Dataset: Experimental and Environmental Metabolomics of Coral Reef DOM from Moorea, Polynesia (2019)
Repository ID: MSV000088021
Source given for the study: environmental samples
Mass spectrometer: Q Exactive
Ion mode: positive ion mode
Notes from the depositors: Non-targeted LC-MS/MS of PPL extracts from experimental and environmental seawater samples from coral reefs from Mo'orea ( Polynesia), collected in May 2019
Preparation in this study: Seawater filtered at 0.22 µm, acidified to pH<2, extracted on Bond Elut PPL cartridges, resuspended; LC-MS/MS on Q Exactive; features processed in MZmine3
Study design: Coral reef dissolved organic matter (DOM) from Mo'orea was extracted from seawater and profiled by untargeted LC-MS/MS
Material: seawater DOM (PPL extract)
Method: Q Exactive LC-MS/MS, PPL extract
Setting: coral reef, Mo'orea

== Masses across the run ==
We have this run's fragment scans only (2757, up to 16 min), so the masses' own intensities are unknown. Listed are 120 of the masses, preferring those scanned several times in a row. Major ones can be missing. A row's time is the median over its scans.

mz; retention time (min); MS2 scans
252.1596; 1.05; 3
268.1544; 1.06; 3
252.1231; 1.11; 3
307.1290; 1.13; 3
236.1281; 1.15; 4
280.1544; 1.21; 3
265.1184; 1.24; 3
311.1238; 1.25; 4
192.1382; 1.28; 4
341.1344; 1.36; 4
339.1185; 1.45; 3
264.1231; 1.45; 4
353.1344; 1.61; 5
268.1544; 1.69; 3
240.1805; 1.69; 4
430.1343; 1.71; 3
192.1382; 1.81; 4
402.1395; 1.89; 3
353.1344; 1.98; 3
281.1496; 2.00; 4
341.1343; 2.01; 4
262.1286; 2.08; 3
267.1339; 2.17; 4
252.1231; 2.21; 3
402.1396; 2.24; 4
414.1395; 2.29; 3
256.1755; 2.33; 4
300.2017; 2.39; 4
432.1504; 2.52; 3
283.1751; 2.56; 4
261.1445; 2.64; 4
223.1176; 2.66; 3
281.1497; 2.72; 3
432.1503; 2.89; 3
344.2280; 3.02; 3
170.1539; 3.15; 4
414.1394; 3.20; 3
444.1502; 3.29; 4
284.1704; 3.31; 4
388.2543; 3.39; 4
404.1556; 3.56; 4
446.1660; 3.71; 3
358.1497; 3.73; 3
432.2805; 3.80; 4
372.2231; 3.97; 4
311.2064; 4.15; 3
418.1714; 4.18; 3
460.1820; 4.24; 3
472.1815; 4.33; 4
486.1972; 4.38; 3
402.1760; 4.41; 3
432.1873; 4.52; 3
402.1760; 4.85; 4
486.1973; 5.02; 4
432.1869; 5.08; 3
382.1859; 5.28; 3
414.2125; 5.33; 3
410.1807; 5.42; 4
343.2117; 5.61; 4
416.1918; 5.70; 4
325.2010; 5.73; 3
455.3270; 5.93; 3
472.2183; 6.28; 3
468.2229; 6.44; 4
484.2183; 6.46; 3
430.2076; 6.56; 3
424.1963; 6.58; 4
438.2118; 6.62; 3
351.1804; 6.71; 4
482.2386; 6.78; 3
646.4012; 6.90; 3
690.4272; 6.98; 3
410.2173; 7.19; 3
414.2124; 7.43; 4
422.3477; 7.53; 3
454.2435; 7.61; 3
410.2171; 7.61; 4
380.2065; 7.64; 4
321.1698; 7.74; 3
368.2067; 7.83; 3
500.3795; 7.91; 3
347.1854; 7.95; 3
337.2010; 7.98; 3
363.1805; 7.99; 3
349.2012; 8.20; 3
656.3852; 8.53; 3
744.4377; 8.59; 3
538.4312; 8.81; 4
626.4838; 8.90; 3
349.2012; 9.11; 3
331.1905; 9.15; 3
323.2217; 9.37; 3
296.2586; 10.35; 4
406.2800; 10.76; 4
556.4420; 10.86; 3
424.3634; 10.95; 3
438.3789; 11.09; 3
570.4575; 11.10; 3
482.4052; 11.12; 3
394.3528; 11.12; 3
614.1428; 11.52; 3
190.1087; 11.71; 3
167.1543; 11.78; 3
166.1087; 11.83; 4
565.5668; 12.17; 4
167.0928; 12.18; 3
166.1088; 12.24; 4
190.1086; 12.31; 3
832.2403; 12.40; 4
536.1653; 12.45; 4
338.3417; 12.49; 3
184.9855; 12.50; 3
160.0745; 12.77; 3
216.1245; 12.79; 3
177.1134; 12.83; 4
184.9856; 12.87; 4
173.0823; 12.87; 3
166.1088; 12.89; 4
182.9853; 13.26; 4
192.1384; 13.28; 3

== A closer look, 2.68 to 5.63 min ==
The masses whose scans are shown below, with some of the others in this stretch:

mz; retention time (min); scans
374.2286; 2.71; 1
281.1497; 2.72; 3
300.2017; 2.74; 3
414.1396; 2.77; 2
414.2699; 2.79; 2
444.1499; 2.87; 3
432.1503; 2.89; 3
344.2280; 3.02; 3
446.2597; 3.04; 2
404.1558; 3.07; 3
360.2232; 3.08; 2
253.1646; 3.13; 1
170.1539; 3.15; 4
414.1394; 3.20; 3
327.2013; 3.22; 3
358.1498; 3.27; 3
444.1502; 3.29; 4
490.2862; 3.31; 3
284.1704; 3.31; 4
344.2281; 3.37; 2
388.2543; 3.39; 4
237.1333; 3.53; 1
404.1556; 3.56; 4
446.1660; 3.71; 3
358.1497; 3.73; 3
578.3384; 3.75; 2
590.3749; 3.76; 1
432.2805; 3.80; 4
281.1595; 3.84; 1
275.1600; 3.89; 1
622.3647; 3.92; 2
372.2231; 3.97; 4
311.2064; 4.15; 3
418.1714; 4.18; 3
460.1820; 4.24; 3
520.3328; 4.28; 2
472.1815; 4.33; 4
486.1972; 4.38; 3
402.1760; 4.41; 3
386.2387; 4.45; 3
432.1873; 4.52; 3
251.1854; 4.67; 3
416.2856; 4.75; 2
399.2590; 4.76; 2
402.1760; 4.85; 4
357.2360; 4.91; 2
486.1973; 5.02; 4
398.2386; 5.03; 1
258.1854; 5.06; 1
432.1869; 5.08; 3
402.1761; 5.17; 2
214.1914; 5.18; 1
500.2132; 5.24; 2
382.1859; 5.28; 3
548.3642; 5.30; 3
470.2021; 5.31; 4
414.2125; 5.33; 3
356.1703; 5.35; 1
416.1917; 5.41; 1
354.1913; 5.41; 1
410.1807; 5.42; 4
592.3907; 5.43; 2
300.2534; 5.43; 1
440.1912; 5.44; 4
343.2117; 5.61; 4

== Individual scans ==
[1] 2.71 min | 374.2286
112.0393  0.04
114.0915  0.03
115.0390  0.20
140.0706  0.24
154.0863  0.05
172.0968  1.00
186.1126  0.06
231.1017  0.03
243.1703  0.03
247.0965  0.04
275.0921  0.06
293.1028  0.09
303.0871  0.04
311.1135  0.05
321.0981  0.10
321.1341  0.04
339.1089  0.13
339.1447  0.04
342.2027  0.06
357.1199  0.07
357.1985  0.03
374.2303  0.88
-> Ion C17H32N3O6+, likely [M+H]+ of C17H31N3O6; structure open.
Peak assignments:
112.0393: C5H6NO2+
115.0390: C5H7O3+
140.0706: C7H10NO2+
154.0863: C8H12NO2+
172.0968: C8H14NO3+
186.1126: C9H16NO3+ (loss of C8H16N2O3)
342.2027: C16H28N3O5+ (loss of CH4O)
374.2303: C17H32N3O6+ (precursor)

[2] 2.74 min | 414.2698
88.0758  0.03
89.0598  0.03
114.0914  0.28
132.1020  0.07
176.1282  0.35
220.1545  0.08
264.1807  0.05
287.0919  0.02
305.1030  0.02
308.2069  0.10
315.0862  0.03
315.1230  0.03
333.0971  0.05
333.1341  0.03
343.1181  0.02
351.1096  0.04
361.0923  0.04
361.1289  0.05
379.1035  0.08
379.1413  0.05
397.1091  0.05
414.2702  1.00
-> Ion C18H40NO9+, likely [M+H]+ of C18H39NO9; structure open.
Peak assignments:
88.0758: C4H10NO+
89.0598: C4H9O2+
114.0914: C6H12NO+
132.1020: C6H14NO2+
176.1282: C8H18NO3+
220.1545: C10H22NO4+ (loss of C8H18O5)
264.1807: C12H26NO5+ (loss of C6H14O4)
308.2069: C14H30NO6+ (loss of C4H10O3)
414.2702: C18H40NO9+ (precursor)

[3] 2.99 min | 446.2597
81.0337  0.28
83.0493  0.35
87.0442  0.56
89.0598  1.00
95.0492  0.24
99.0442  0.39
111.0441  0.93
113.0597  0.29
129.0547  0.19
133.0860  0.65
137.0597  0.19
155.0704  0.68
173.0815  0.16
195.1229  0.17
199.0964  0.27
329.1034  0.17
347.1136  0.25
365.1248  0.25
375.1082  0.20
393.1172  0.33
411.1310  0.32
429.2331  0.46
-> Ion C18H40NO11+, likely [M+NH4]+ of C18H36O11; structure open. Class: Organooxygen compounds.
Peak assignments:
81.0337: C5H5O+
83.0493: C5H7O+
87.0442: C4H7O2+
89.0598: C4H9O2+
95.0492: C6H7O+
99.0442: C5H7O2+
111.0441: C6H7O2+
113.0597: C6H9O2+
129.0547: C6H9O3+
133.0860: C6H13O3+
137.0597: C8H9O2+
155.0704: C8H11O3+
173.0815: C8H13O4+
195.1229: C8H19O5+
199.0964: C10H15O4+
429.2331: C18H37O11+ (loss of NH3)

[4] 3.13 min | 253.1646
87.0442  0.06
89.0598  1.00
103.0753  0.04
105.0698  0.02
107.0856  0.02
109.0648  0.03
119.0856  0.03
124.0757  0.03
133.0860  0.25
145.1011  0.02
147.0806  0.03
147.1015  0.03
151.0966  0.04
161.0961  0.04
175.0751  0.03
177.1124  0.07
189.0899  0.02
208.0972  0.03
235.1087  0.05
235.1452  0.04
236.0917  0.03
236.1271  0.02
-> Ion C11H25O6+, likely [M+H]+ of C11H24O6; structure open. Class: Organooxygen compounds.
Peak assignments:
87.0442: C4H7O2+
89.0598: C4H9O2+ (loss of C7H16O4)
103.0753: C5H11O2+ (loss of C6H14O4)
133.0860: C6H13O3+ (loss of C5H12O3)
177.1124: C8H17O4+ (loss of C3H8O2)

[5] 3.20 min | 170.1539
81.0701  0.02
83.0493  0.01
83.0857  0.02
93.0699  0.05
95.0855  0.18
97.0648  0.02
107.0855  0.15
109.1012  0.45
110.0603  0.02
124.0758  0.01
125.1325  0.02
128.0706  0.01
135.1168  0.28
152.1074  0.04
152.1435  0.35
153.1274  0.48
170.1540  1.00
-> Composition C10H20NO+; not identified further.
Peak assignments:
83.0857: C6H11+ (loss of C4H9NO)
93.0699: C7H9+
95.0855: C7H11+ (loss of C3H9NO)
107.0855: C8H11+
109.1012: C8H13+ (loss of C2H7NO)
125.1325: C9H17+ (loss of CH3NO)
135.1168: C10H15+ (loss of H2O + NH3)
152.1435: C10H18N+ (loss of H2O)
153.1274: C10H17O+ (loss of NH3)
170.1540: C10H20NO+ (precursor)

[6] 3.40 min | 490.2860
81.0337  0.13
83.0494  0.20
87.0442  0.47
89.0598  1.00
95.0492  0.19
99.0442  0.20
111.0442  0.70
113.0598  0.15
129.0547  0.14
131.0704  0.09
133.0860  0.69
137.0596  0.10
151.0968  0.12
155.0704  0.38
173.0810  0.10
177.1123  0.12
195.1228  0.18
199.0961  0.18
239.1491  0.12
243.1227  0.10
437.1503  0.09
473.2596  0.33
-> Ion C20H44NO12+, likely [M+NH4]+ of C20H40O12; structure open.
Peak assignments:
81.0337: C5H5O+
83.0494: C5H7O+
87.0442: C4H7O2+
89.0598: C4H9O2+
95.0492: C6H7O+
99.0442: C5H7O2+
111.0442: C6H7O2+
113.0598: C6H9O2+
129.0547: C6H9O3+
131.0704: C6H11O3+
133.0860: C6H13O3+
137.0596: C8H9O2+
151.0968: C6H15O4+
155.0704: C8H11O3+
173.0810: C8H13O4+
177.1123: C8H17O4+
195.1228: C8H19O5+
199.0961: C10H15O4+
239.1491: C10H23O6+
243.1227: C12H19O5+
473.2596: C20H41O12+ (loss of NH3)

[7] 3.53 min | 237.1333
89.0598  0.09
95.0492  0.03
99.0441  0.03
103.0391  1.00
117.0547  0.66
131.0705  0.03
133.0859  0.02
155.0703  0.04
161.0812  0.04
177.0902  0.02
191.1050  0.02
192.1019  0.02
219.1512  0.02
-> Ion C10H21O6+, likely [M+H]+ of C10H20O6; structure open.
Peak assignments:
89.0598: C4H9O2+ (loss of C6H12O4)
103.0391: C4H7O3+ (loss of C6H14O3)
117.0547: C5H9O3+ (loss of C5H12O3)
155.0703: C8H11O3+
161.0812: C7H13O4+ (loss of C3H8O2)

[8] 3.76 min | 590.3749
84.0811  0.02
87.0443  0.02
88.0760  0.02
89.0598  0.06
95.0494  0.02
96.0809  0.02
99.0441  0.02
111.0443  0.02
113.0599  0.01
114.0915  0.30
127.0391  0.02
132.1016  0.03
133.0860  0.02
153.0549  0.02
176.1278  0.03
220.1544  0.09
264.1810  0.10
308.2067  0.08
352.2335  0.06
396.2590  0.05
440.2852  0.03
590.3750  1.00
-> Tentative composition C26H56NO13+.
Peak assignments:
84.0811: C5H10N+
87.0443: C4H7O2+
88.0760: C4H10NO+
89.0598: C4H9O2+
95.0494: C6H7O+
96.0809: C6H10N+
99.0441: C5H7O2+
111.0443: C6H7O2+
113.0599: C6H9O2+
114.0915: C6H12NO+
127.0391: C6H7O3+
132.1016: C6H14NO2+
133.0860: C6H13O3+
153.0549: C8H9O3+
176.1278: C8H18NO3+
220.1544: C10H22NO4+
264.1810: C12H26NO5+
308.2067: C14H30NO6+
352.2335: C16H34NO7+
396.2590: C18H38NO8+ (loss of C8H18O5)
440.2852: C20H42NO9+ (loss of C6H14O4)
590.3750: C26H56NO13+ (precursor)
Chance of each structure for C26H55NO13 [M+H]+:
OCCOCCOCCOCCOCCOCCNCCOCCOCCOCCOCCOCCOCCO 0.06
NCCOCCOCCOCCOCCOCCOCCOCCOCCOCCOCCOCCOCCO 0.05
other 0.89

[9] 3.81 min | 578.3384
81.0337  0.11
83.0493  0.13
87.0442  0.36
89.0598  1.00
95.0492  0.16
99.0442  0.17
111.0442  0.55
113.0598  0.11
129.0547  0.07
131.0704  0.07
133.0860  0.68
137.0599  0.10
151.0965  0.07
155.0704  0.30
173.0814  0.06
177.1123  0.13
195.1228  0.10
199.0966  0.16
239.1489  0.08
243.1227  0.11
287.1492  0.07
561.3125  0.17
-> Ion C24H52NO14+, likely [M+NH4]+ of C24H48O14; structure open.
Peak assignments:
81.0337: C5H5O+
83.0493: C5H7O+
87.0442: C4H7O2+
89.0598: C4H9O2+
95.0492: C6H7O+
99.0442: C5H7O2+
111.0442: C6H7O2+
113.0598: C6H9O2+
129.0547: C6H9O3+
131.0704: C6H11O3+
133.0860: C6H13O3+
137.0599: C8H9O2+
151.0965: C6H15O4+
155.0704: C8H11O3+
173.0814: C8H13O4+
177.1123: C8H17O4+
195.1228: C8H19O5+
199.0966: C10H15O4+
239.1489: C10H23O6+
243.1227: C12H19O5+
287.1492: C14H23O6+
561.3125: C24H49O14+ (loss of NH3)

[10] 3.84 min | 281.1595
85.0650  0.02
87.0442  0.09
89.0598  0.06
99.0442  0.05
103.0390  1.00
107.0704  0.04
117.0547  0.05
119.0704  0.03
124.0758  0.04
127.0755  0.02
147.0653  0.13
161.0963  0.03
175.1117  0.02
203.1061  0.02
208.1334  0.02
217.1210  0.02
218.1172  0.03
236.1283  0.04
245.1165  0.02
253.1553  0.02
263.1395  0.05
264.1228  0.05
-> Ion C12H25O7+, likely [M+H]+ of C12H24O7; structure open. Class: Carboxylic acids and derivatives.
Peak assignments:
87.0442: C4H7O2+ (loss of C8H18O5)
89.0598: C4H9O2+ (loss of C8H16O5)
99.0442: C5H7O2+
103.0390: C4H7O3+ (loss of C8H18O4)
107.0704: C4H11O3+ (loss of C8H14O4)
117.0547: C5H9O3+ (loss of C7H16O4)
147.0653: C6H11O4+ (loss of C6H14O3)

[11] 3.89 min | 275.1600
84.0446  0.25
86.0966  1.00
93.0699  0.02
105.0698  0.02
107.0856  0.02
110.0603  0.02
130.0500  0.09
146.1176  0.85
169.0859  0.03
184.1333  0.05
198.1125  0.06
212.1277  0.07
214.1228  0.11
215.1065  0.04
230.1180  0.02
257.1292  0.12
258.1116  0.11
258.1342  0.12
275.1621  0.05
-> Level 3: related to the [M+H]+ ion of gamma-Glutamylleucine, CC(C)CC(NC(=O)CCC(N)C(=O)O)C(=O)O, with +CH2 (+14.0157 Da). That gives C12H22N2O5 ([M+H]+). Reads as one more CH2 (methylated form or homolog). Treat the relationship as a lead only.
Peak assignments:
84.0446: C4H6NO+ (loss of C8H17NO4)
86.0966: C5H12N+ (loss of C7H11NO5)
130.0500: C5H8NO3+ (loss of C7H15NO2)
146.1176: C7H16NO2+ (loss of C5H7NO3)
169.0859: C9H13O3+ (loss of C3H10N2O2)
184.1333: C10H18NO2+ (loss of C2H5NO3)
198.1125: C10H16NO3+ (loss of C2H7NO2)
212.1277: C11H18NO3+ (loss of CH5NO2)
258.1342: C12H20NO5+ (loss of NH3)
275.1621: C12H23N2O5+ (precursor)

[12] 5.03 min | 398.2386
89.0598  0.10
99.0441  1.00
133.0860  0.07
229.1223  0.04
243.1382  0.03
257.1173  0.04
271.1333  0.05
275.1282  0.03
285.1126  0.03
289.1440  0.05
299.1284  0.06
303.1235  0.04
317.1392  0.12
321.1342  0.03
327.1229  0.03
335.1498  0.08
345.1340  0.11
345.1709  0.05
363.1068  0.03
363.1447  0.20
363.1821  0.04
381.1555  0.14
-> Ion C17H36NO9+, likely [M+NH4]+ of C17H32O9; structure open.
Peak assignments:
89.0598: C4H9O2+
99.0441: C5H7O2+
133.0860: C6H13O3+
Chance of each structure for C17H32O9 [M+NH4]+:
C=CC(=O)OCCOCCOCCOCCOCCOCCOCCO 0.44
other 0.56

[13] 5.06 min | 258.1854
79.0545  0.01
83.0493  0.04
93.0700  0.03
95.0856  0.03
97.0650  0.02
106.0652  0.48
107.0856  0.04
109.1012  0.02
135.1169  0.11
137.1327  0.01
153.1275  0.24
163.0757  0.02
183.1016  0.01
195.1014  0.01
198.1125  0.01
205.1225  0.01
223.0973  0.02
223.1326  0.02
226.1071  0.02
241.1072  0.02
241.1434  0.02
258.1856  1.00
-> Ion C17H24NO+, likely [M+H]+ of C17H23NO; structure open.
Peak assignments:
83.0493: C5H7O+ (loss of C12H17N)
93.0700: C7H9+ (loss of C10H15NO)
95.0856: C7H11+ (loss of C10H13NO)
97.0650: C6H9O+ (loss of C11H15N)
106.0652: C7H8N+ (loss of C10H16O)
107.0856: C8H11+ (loss of C9H13NO)
109.1012: C8H13+ (loss of C9H11NO)
135.1169: C10H15+ (loss of C7H9NO)
153.1275: C10H17O+ (loss of C7H7N)
258.1856: C17H24NO+ (precursor)

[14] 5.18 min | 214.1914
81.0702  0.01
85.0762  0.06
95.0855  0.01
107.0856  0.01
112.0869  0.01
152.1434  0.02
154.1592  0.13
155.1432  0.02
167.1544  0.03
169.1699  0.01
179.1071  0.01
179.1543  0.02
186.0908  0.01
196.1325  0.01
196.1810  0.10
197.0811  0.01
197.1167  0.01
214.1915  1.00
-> Ion C11H24N3O+, likely [M+H]+ of C11H23N3O; structure open.
Peak assignments:
81.0702: C6H9+ (loss of C5H15N3O)
85.0762: C4H9N2+ (loss of C7H15NO)
95.0855: C7H11+ (loss of C4H13N3O)
107.0856: C8H11+
112.0869: C5H10N3+ (loss of C6H14O)
152.1434: C10H18N+ (loss of CH6N2O)
154.1592: C10H20N+ (loss of CH4N2O)
155.1432: C10H19O+ (loss of CH5N3)
167.1544: C10H19N2+ (loss of CH5NO)
169.1699: C10H21N2+ (loss of CH3NO)
179.1543: C11H19N2+ (loss of H2O + NH3)
196.1810: C11H22N3+ (loss of H2O)
214.1915: C11H24N3O+ (precursor)

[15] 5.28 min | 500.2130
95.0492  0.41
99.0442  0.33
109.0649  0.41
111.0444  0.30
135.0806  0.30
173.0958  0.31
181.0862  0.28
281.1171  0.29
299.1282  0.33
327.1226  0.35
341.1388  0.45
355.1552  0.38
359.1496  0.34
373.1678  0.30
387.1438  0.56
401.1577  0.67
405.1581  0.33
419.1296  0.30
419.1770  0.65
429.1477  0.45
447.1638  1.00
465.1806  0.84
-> Composition C23H34NO11+; not identified further.
Peak assignments:
95.0492: C6H7O+
99.0442: C5H7O2+
109.0649: C7H9O+
111.0444: C6H7O2+
135.0806: C9H11O+
173.0958: C12H13O+
181.0862: C10H13O3+
341.1388: C20H21O5+
355.1552: C21H23O5+
359.1496: C20H23O6+
387.1438: C21H23O7+
447.1638: C23H27O9+ (loss of 2 H2O + NH3)

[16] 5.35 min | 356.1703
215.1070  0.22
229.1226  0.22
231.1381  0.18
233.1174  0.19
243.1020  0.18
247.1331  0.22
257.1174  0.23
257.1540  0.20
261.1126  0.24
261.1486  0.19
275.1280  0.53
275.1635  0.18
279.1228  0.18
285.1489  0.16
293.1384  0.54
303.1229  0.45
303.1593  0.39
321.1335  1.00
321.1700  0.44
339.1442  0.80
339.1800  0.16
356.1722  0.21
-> Composition C17H26NO7+; not identified further.
Peak assignments:
215.1070: C14H15O2+
229.1226: C15H17O2+
231.1381: C15H19O2+ (loss of C2H7NO5)
233.1174: C14H17O3+ (loss of C3H9NO4)
243.1020: C15H15O3+
247.1331: C15H19O3+ (loss of C2H7NO4)
257.1174: C16H17O3+
261.1126: C15H17O4+
261.1486: C16H21O3+ (loss of CH5NO4)
275.1280: C16H19O4+
279.1228: C15H19O5+ (loss of C2H7NO2)
293.1384: C16H21O5+ (loss of CH5NO2)
303.1229: C17H19O5+ (loss of 2 H2O + NH3)
321.1335: C17H21O6+ (loss of H2O + NH3)
339.1442: C17H23O7+ (loss of NH3)
356.1722: C17H26NO7+ (precursor)

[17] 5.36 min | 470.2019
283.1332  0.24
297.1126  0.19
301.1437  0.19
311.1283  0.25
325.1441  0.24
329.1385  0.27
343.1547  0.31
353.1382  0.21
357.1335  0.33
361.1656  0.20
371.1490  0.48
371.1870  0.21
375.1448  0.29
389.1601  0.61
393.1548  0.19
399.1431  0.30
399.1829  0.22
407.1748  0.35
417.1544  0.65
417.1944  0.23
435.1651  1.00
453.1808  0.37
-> Ion C22H32NO10+, likely [M+NH4]+ of C22H28O10; structure open.
Peak assignments:
301.1437: C18H21O4+ (loss of C4H11NO6)
311.1283: C19H19O4+
325.1441: C20H21O4+
329.1385: C19H21O5+
343.1547: C20H23O5+
353.1382: C21H21O5+
357.1335: C20H21O6+
361.1656: C20H25O6+ (loss of C2H7NO4)
371.1490: C21H23O6+
375.1448: C20H23O7+
389.1601: C21H25O7+
393.1548: C20H25O8+ (loss of C2H7NO2)
399.1431: C22H23O7+
417.1544: C22H25O8+ (loss of 2 H2O + NH3)
435.1651: C22H27O9+ (loss of H2O + NH3)

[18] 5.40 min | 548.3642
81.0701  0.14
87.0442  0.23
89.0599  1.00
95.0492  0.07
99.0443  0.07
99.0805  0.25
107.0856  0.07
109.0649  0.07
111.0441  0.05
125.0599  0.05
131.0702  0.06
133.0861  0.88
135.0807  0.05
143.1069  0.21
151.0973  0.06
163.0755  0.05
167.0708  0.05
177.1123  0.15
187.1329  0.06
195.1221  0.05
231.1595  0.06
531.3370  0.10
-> Ion C24H54NO12+, likely [M+NH4]+ of C24H50O12; structure open.
Peak assignments:
81.0701: C6H9+
87.0442: C4H7O2+
89.0599: C4H9O2+
95.0492: C6H7O+
99.0443: C5H7O2+
99.0805: C6H11O+
107.0856: C8H11+
109.0649: C7H9O+
111.0441: C6H7O2+
125.0599: C7H9O2+
131.0702: C6H11O3+
133.0861: C6H13O3+
135.0807: C9H11O+
143.1069: C8H15O2+
151.0973: C6H15O4+
163.0755: C10H11O2+
167.0708: C9H11O3+
177.1123: C8H17O4+
187.1329: C10H19O3+
195.1221: C8H19O5+
231.1595: C12H23O4+
531.3370: C24H51O12+ (loss of NH3)

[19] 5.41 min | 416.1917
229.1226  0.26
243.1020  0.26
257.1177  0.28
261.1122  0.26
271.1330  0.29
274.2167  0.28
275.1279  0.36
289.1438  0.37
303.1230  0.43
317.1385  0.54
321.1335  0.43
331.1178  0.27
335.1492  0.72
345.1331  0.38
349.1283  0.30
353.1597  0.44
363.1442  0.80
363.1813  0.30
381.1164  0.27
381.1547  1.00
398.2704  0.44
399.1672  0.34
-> Composition C19H30NO9+; not identified further.
Peak assignments:
257.1177: C16H17O3+
271.1330: C17H19O3+
275.1279: C16H19O4+
289.1438: C17H21O4+
303.1230: C17H19O5+
317.1385: C18H21O5+
321.1335: C17H21O6+
331.1178: C18H19O6+
335.1492: C18H23O6+
345.1331: C19H21O6+
349.1283: C18H21O7+
353.1597: C18H25O7+ (loss of CH5NO2)
363.1442: C19H23O7+ (loss of 2 H2O + NH3)
381.1547: C19H25O8+ (loss of H2O + NH3)

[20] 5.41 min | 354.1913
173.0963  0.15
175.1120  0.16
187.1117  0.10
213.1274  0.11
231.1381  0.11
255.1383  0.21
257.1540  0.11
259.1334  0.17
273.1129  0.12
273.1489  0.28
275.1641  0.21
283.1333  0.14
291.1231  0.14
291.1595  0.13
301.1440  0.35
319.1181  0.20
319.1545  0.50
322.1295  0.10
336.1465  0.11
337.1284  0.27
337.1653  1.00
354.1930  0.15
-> Ion C18H28NO6+, likely [M+NH4]+ of C18H24O6; structure open.
Peak assignments:
173.0963: C12H13O+ (loss of C6H15NO5)
175.1120: C12H15O+ (loss of C6H13NO5)
187.1117: C13H15O+ (loss of C5H13NO5)
213.1274: C15H17O+
231.1381: C15H19O2+ (loss of C3H9NO4)
255.1383: C17H19O2+
257.1540: C17H21O2+
259.1334: C16H19O3+
273.1129: C16H17O4+
273.1489: C17H21O3+
275.1641: C17H23O3+ (loss of CH5NO3)
283.1333: C18H19O3+
291.1231: C16H19O5+
291.1595: C17H23O4+ (loss of CH5NO2)
301.1440: C18H21O4+ (loss of 2 H2O + NH3)
319.1545: C18H23O5+ (loss of H2O + NH3)
337.1653: C18H25O6+ (loss of NH3)
354.1930: C18H28NO6+ (precursor)

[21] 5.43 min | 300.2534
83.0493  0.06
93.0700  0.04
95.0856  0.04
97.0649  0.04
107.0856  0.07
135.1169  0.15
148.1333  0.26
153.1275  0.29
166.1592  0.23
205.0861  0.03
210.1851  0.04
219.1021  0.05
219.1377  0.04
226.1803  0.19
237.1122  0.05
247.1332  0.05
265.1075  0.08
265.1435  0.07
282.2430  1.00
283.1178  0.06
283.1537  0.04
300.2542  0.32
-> Ion C17H34NO3+, likely [M+H]+ of C17H33NO3; structure open.
Peak assignments:
83.0493: C5H7O+
93.0700: C7H9+
95.0856: C7H11+
107.0856: C8H11+
135.1169: C10H15+
148.1333: C7H18NO2+ (loss of C10H16O)
153.1275: C10H17O+ (loss of C7H17NO2)
166.1592: C11H20N+ (loss of C6H14O3)
226.1803: C13H24NO2+ (loss of C4H10O)
282.2430: C17H32NO2+ (loss of H2O)
300.2542: C17H34NO3+ (precursor)

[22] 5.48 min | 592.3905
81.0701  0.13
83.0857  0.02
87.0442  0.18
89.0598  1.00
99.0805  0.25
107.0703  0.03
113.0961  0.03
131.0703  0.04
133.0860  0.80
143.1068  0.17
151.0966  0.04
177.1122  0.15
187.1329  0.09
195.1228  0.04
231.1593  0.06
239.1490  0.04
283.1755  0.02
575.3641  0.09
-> Ion C26H58NO13+, likely [M+NH4]+ of C26H54O13; structure open. Class: Organooxygen compounds.
Peak assignments:
81.0701: C6H9+
87.0442: C4H7O2+
89.0598: C4H9O2+
99.0805: C6H11O+
131.0703: C6H11O3+
133.0860: C6H13O3+
143.1068: C8H15O2+
177.1122: C8H17O4+
187.1329: C10H19O3+
195.1228: C8H19O5+
231.1593: C12H23O4+
575.3641: C26H55O13+ (loss of NH3)

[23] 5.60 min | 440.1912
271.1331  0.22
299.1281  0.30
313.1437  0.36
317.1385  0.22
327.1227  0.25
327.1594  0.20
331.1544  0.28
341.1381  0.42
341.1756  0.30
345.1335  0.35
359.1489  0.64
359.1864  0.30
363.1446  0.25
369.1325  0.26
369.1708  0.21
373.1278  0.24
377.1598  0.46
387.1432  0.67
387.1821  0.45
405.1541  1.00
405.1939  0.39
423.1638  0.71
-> Ion C21H30NO9+, likely [M+NH4]+ of C21H26O9; structure open.
Peak assignments:
271.1331: C17H19O3+ (loss of C4H11NO6)
299.1281: C18H19O4+
313.1437: C19H21O4+
317.1385: C18H21O5+ (loss of C3H9NO4)
327.1227: C19H19O5+
327.1594: C20H23O4+
331.1544: C19H23O5+ (loss of C2H7NO4)
341.1381: C20H21O5+
345.1335: C19H21O6+
359.1489: C20H23O6+
363.1446: C19H23O7+ (loss of C2H7NO2)
369.1325: C21H21O6+
373.1278: C20H21O7+
377.1598: C20H25O7+ (loss of CH5NO2)
387.1432: C21H23O7+ (loss of 2 H2O + NH3)
405.1541: C21H25O8+ (loss of H2O + NH3)
423.1638: C21H27O9+ (loss of NH3)

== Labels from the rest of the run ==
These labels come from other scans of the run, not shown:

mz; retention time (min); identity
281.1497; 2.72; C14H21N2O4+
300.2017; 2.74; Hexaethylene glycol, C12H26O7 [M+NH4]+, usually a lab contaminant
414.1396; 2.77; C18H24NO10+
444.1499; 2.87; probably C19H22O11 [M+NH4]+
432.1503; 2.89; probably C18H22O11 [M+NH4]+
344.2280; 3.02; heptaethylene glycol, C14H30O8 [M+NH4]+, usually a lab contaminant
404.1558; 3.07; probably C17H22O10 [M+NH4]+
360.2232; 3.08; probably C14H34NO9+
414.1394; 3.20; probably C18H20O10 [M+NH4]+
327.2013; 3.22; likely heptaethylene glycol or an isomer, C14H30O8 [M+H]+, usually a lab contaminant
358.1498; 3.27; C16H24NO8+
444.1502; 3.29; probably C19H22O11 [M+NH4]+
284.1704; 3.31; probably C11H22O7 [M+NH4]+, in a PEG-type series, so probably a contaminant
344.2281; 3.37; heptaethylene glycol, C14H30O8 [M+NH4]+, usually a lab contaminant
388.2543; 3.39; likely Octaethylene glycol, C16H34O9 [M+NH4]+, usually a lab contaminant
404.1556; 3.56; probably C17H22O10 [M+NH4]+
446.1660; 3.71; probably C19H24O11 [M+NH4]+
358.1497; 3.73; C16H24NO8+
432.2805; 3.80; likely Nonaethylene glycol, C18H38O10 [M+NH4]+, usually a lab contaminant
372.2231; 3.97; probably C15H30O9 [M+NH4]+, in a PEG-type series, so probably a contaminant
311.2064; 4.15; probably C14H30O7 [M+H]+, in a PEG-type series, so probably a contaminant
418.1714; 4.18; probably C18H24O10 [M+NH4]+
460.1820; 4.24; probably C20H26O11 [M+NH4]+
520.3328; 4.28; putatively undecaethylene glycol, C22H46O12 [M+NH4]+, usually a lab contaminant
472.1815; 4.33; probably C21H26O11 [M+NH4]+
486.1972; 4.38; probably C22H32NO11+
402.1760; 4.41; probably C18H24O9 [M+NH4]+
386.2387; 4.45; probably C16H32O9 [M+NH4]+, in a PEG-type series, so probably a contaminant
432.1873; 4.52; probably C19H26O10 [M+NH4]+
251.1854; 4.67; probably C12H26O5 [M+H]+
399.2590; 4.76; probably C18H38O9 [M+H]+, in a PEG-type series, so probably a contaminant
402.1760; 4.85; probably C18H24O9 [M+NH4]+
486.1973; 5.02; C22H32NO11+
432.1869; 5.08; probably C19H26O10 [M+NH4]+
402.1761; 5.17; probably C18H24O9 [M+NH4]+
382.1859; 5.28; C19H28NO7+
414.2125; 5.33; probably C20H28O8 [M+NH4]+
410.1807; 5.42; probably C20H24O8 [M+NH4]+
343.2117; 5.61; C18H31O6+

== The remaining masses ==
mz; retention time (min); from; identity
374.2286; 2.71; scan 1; probably C17H31N3O6 [M+H]+
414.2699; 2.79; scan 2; probably C18H39NO9 [M+H]+
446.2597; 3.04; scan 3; probably C18H36O11 [M+NH4]+
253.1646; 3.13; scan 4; probably C11H24O6 [M+H]+
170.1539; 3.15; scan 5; C10H20NO+
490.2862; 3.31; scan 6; probably C20H40O12 [M+NH4]+
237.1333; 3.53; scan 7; probably C10H20O6 [M+H]+
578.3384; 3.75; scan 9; probably C24H48O14 [M+NH4]+
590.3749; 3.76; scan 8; tentatively C26H56NO13+
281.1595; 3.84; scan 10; probably C12H24O7 [M+H]+
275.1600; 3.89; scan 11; probably C12H22N2O5 [M+H]+
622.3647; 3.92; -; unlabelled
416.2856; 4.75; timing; probably [M+NH4]+ of the molecule that gives 399.2590 (C18H38O9), in a PEG-type series, so probably a contaminant
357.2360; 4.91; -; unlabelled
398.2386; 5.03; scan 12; probably C17H32O9 [M+NH4]+
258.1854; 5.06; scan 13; probably C17H23NO [M+H]+
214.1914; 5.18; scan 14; probably C11H23N3O [M+H]+
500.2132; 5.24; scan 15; C23H34NO11+
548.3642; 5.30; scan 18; probably C24H50O12 [M+NH4]+, in a PEG-type series, so probably a contaminant
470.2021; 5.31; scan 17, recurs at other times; probably C22H28O10 [M+NH4]+ (perhaps background, or a peak's tail)
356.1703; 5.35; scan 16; C17H26NO7+
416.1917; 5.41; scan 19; C19H30NO9+
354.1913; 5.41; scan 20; probably C18H24O6 [M+NH4]+
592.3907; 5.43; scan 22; probably C26H54O13 [M+NH4]+, in a PEG-type series, so probably a contaminant
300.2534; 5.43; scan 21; probably C17H33NO3 [M+H]+
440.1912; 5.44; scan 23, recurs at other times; probably C21H26O9 [M+NH4]+ (perhaps background, or a peak's tail)

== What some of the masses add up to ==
- At 4.76 min, 2 masses probably come from one molecule, C18H38O9, in a PEG-type series, so probably a contaminant: 399.2590 [M+H]+ and 416.2856 [M+NH4]+.